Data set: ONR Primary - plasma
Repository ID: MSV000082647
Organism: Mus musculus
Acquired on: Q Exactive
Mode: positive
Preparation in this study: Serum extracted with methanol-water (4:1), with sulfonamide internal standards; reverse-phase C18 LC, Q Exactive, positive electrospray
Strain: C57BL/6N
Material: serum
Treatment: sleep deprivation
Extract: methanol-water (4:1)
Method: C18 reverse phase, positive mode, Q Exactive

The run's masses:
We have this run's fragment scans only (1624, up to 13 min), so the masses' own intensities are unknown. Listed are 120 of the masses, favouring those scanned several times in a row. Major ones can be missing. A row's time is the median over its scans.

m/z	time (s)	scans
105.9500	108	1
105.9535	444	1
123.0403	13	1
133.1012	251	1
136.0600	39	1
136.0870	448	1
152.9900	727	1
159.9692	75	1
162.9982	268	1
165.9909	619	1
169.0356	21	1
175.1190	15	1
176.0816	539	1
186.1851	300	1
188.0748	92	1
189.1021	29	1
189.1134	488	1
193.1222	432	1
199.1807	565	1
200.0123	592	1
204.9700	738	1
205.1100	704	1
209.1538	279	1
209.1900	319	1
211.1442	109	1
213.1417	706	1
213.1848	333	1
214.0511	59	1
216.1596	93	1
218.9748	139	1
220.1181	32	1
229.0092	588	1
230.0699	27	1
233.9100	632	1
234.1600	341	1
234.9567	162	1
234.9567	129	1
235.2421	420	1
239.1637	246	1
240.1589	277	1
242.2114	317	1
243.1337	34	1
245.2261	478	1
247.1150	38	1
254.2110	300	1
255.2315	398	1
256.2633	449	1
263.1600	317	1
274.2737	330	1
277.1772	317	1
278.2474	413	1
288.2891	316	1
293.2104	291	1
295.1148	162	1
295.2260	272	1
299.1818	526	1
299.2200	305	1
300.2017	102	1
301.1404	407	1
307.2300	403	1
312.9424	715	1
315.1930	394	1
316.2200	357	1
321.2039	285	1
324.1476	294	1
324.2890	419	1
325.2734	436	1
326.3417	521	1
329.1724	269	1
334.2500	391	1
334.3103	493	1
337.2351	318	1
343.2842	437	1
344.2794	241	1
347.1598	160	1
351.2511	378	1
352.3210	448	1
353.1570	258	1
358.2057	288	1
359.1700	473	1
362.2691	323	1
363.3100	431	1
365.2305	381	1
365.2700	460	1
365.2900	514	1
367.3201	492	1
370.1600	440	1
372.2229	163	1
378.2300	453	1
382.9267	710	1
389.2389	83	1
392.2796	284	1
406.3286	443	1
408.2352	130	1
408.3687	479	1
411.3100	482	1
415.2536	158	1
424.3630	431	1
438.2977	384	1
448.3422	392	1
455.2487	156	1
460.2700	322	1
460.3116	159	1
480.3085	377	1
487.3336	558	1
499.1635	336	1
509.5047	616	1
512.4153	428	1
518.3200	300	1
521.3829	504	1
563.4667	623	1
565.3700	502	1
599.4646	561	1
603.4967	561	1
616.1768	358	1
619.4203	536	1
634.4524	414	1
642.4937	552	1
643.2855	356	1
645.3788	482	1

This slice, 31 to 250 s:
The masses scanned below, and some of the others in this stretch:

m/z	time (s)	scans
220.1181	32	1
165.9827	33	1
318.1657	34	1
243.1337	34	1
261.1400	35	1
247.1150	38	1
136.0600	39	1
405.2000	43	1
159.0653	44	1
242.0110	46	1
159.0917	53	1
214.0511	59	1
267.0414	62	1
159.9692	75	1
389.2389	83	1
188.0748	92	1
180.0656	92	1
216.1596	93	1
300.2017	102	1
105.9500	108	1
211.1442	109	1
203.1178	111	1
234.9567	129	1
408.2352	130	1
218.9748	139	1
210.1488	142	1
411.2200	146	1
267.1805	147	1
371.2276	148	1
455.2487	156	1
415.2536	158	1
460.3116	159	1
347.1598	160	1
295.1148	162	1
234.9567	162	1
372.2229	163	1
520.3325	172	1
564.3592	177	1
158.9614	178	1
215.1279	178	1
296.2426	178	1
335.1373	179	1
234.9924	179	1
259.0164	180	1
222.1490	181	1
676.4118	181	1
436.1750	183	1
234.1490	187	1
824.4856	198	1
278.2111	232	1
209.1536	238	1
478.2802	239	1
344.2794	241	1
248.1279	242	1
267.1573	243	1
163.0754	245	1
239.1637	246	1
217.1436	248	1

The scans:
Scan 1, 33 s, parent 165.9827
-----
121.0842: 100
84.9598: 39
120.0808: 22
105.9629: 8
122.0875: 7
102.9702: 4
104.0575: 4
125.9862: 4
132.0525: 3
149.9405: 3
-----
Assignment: Likely inorganic or metal-containing ion. This scan alone may not settle the call.

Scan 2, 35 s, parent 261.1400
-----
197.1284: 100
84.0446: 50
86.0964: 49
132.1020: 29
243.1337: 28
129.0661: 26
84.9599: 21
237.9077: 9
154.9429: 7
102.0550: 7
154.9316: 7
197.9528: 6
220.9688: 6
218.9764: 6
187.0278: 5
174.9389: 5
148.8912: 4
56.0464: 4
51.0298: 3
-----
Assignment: Small ions: 132.1020 C6H14NO2+, 129.0661 C5H9N2O2+, 102.0550 C4H8NO2+, 84.0446 C4H6NO+. Possible markers: 84.0446 (glutamate or glutamine fragment).

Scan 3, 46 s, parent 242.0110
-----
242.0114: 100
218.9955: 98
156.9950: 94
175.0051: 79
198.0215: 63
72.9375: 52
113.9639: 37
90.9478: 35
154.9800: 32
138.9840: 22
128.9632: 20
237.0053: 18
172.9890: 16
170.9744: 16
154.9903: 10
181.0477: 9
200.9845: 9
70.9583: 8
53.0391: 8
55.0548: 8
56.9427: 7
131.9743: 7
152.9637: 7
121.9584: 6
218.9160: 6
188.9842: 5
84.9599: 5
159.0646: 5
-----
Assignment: Probably not a sample metabolite as such: iron adduct ion, FeC8H12NO4+.

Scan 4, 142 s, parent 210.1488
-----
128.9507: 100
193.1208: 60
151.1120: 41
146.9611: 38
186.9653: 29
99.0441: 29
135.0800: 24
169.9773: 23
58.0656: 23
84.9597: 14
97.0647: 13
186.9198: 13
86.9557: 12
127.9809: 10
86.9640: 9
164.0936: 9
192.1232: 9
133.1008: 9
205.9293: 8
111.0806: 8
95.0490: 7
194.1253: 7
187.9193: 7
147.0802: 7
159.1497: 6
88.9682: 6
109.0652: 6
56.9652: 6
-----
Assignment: Assigned ions: 151.1120 C10H15O+, 135.0800 C9H11O+, 99.0441 C5H7O2+, 97.0647 C6H9O+. Composition C12H20NO2+; not identified further.

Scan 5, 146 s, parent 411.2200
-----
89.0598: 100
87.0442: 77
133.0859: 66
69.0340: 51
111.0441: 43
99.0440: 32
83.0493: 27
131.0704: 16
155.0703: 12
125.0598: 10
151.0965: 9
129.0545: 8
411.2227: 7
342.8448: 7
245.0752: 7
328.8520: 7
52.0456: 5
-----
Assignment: Likely formula C18H34O10 ([M+H]+, ion C18H35O10+).
Possible structures for C18H34O10 [M+H]+ (probability): OCCOCCOCCOC1COC2C(OCCOCCOCCO)COC12 (in silico): 0.10; something else: 0.90

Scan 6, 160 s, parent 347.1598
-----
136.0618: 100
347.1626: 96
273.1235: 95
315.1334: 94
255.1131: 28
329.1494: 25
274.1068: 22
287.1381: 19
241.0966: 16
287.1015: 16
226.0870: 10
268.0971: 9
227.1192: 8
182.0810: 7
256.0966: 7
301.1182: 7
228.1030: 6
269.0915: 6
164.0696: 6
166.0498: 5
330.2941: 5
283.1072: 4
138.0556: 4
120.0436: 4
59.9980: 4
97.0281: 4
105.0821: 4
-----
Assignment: Losses from the precursor: H2O to 329.1494, CH4O to 315.1334, C2H4O2 to 287.1381. Small ions: 136.0618 C5H6N5+. Possible markers: 136.0618 (protonated adenine).

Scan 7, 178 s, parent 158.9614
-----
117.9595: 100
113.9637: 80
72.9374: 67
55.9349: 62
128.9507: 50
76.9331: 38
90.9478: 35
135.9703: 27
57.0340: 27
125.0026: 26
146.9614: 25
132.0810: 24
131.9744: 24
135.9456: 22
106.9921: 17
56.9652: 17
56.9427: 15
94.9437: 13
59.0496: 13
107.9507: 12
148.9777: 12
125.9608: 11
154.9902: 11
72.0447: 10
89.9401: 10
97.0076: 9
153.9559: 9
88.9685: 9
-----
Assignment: Likely salt cluster ion.

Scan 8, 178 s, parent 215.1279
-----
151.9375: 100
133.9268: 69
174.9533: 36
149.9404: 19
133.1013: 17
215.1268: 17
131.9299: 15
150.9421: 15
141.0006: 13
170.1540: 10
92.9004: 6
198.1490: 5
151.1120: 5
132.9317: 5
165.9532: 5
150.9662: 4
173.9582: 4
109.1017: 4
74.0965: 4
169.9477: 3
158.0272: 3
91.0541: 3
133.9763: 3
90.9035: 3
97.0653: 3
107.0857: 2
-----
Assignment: Best ion formula, uncertain: C11H19O4+. This scan alone may not settle the call. Some main peaks are unassigned, so the spectrum may be mixed.

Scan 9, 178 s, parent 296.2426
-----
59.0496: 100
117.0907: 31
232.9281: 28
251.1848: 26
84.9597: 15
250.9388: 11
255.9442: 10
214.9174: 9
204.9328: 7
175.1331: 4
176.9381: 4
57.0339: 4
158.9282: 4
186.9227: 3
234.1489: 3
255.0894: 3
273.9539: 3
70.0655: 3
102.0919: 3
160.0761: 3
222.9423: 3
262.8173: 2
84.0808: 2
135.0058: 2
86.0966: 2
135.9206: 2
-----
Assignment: Likely formula C14H30O5 ([M+NH4]+, ion C14H34NO5+).
Possible structures for C14H30O5 [M+NH4]+ (probability): CCOCC(C)OCC(C)OCC(C)OCC(C)O: 0.39; 2-[2-[2-(2-ethoxypropoxy)propoxy]propoxy]propan-1-ol, CCOC(C)COC(C)COC(C)COC(C)CO: 0.23; something else: 0.38

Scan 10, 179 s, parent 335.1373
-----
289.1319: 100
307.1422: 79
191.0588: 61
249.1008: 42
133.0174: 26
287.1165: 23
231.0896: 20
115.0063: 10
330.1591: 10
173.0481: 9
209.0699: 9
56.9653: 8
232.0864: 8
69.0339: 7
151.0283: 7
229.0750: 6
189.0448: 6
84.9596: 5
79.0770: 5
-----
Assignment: Likely metal adduct ion.

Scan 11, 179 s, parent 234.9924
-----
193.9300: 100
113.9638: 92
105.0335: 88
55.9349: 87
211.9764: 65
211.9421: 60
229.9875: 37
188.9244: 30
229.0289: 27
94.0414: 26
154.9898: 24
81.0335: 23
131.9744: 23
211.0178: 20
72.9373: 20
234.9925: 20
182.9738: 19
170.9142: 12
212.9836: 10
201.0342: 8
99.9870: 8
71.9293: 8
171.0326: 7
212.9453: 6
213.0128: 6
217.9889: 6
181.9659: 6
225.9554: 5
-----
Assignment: Likely inorganic or metal-containing ion.

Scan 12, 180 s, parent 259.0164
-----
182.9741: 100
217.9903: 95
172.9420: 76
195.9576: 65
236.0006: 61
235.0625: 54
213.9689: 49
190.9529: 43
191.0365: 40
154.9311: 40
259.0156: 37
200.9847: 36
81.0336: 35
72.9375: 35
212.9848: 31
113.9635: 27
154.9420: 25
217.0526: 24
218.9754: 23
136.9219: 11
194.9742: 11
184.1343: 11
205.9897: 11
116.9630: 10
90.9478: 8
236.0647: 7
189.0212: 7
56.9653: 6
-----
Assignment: Likely inorganic or metal-containing ion.

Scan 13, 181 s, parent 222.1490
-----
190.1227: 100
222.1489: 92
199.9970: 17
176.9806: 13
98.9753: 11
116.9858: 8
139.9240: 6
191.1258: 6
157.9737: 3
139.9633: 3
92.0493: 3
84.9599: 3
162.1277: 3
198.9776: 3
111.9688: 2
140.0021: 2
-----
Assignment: Best ion formula, uncertain: C13H20NO2+. This scan alone may not settle the call.

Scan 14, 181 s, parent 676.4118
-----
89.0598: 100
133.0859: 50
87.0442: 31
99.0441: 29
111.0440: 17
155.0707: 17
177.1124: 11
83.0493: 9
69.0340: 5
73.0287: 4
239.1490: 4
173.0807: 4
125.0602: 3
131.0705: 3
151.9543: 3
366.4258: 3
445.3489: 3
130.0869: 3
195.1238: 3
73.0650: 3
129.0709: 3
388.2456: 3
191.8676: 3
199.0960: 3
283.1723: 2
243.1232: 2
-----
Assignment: Best ion formula, uncertain: C30H62NO15+.
Possible structures for C30H58O15 [M+NH4]+ (probability): CCOCCOCCOCCOCCOCCOC1COC2C(OCCOCCOCCOCCOCCOCCO)COC12 (in silico): 0.12; something else: 0.88

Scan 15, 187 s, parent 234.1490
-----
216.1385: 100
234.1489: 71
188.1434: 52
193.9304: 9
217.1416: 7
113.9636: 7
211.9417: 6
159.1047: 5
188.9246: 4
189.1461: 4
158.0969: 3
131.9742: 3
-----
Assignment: Composition C14H20NO2+; not identified further. This scan alone may not settle the call.

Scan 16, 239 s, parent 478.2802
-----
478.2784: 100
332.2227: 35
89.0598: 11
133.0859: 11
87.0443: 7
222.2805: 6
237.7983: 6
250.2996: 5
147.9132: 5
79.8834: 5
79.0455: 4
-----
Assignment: Peaks explained: 332.2227 C20H30NO3+, 87.0443 C4H7O2+. Best ion formula, uncertain: C26H40NO7+.

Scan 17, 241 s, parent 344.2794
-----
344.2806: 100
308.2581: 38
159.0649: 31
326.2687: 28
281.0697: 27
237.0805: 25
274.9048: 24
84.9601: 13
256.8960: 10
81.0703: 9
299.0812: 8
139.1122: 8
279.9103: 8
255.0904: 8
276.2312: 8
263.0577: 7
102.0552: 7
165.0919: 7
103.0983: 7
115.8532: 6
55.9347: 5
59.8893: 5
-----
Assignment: Formula candidates: C19H38NO4+ 0.90. Top candidate: [M+H]+ of C19H37NO4. Under C19H38NO4+: assigned product ions: 308.2581 C19H34NO2+, 159.0649 C7H11O4+. Losses from the precursor: H2O to 326.2687, 2 H2O to 308.2581.

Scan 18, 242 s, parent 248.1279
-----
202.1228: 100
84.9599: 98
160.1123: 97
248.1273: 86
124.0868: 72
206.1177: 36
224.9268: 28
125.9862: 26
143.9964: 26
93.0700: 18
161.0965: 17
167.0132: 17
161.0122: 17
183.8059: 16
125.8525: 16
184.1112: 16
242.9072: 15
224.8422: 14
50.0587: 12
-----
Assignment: Assigned product ions: 202.1228 C13H16NO+, 160.1123 C11H14N+. Best ion formula, uncertain: C14H18NO3+.

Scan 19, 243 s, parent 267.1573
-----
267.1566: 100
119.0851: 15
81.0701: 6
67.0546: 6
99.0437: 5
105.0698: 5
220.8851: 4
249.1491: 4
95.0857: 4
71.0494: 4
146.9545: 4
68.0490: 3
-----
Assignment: Small ions: 119.0851 C9H11+, 105.0698 C8H9+, 95.0857 C7H11+, 81.0701 C6H9+, 67.0546 C5H7+.

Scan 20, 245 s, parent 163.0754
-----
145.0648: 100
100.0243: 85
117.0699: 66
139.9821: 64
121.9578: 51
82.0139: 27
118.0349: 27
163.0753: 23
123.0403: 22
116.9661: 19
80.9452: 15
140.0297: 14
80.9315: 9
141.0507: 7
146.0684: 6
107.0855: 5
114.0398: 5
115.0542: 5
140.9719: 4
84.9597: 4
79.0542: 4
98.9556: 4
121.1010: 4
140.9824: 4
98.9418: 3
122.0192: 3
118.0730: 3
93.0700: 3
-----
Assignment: Fragment formulas: 145.0648 C10H9O+, 117.0699 C9H9+, 115.0542 C9H7+, 107.0855 C8H11+. Likely formula C10H10O2 ([M+H]+, ion C10H11O2+). Some main peaks are unassigned, so the spectrum may be mixed.

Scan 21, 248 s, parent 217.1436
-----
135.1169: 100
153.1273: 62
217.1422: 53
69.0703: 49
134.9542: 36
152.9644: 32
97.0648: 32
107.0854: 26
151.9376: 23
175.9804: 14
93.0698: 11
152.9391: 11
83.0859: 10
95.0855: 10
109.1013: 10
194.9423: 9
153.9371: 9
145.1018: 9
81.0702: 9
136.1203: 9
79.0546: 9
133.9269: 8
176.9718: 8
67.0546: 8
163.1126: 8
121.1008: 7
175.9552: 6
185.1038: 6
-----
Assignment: [M+H]+ of C11H20O4, probably Undecanedioic acid, O=C(O)CCCCCCCCCC(=O)O.
Possible structures for C11H20O4 [M+H]+ (probability): Undecanedioic acid, O=C(O)CCCCCCCCCC(=O)O: 0.80; something else: 0.20

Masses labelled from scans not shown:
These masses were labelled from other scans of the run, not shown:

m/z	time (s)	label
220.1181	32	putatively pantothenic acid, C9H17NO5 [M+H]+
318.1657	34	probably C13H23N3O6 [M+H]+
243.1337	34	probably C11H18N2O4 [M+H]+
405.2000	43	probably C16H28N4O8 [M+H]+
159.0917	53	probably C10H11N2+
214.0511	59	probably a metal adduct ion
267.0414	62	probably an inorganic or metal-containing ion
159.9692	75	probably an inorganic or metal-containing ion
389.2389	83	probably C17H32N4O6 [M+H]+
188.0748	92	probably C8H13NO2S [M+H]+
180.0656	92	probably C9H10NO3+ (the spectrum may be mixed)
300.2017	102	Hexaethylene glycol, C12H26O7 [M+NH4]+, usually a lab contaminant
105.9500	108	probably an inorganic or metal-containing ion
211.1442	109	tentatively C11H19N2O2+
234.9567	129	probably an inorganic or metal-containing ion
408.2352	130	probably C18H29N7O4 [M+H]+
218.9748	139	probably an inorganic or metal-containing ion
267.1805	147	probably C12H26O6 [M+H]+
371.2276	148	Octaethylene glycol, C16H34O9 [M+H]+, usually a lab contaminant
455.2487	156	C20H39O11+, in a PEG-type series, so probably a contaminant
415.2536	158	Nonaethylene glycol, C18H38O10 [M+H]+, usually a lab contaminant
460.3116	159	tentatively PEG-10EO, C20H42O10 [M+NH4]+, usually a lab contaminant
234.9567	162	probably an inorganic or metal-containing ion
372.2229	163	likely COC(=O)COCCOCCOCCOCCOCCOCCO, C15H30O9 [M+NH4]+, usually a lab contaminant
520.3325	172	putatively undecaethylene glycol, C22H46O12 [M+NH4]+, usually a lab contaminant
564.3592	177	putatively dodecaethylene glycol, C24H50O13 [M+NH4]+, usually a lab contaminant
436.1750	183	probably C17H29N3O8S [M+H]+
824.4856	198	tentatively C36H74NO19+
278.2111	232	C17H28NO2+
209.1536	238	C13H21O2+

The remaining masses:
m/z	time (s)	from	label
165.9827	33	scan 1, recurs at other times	probably an inorganic or metal-containing ion (perhaps background, or a peak's tail)
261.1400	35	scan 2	unknown
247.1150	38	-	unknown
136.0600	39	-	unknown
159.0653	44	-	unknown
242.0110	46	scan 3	probably an iron adduct ion
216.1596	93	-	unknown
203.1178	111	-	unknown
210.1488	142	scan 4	probably C12H20NO2+
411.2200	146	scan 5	probably C18H34O10 [M+H]+
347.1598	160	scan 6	unknown
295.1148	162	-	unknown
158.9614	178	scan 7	probably a salt cluster ion
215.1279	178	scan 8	tentatively C11H19O4+ (the spectrum may be mixed)
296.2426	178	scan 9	probably C14H30O5 [M+NH4]+
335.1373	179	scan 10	probably a metal adduct ion
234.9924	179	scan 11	probably an inorganic or metal-containing ion
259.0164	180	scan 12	probably an inorganic or metal-containing ion
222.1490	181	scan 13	tentatively C13H20NO2+
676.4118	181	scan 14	tentatively C30H62NO15+
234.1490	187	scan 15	probably C14H20NO2+
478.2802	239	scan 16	tentatively C26H40NO7+
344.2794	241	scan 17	unknown
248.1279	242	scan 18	tentatively C14H18NO3+
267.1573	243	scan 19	unknown
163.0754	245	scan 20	probably C10H10O2 [M+H]+ (the spectrum may be mixed)
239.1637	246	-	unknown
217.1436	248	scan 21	likely Undecanedioic acid, C11H20O4 [M+H]+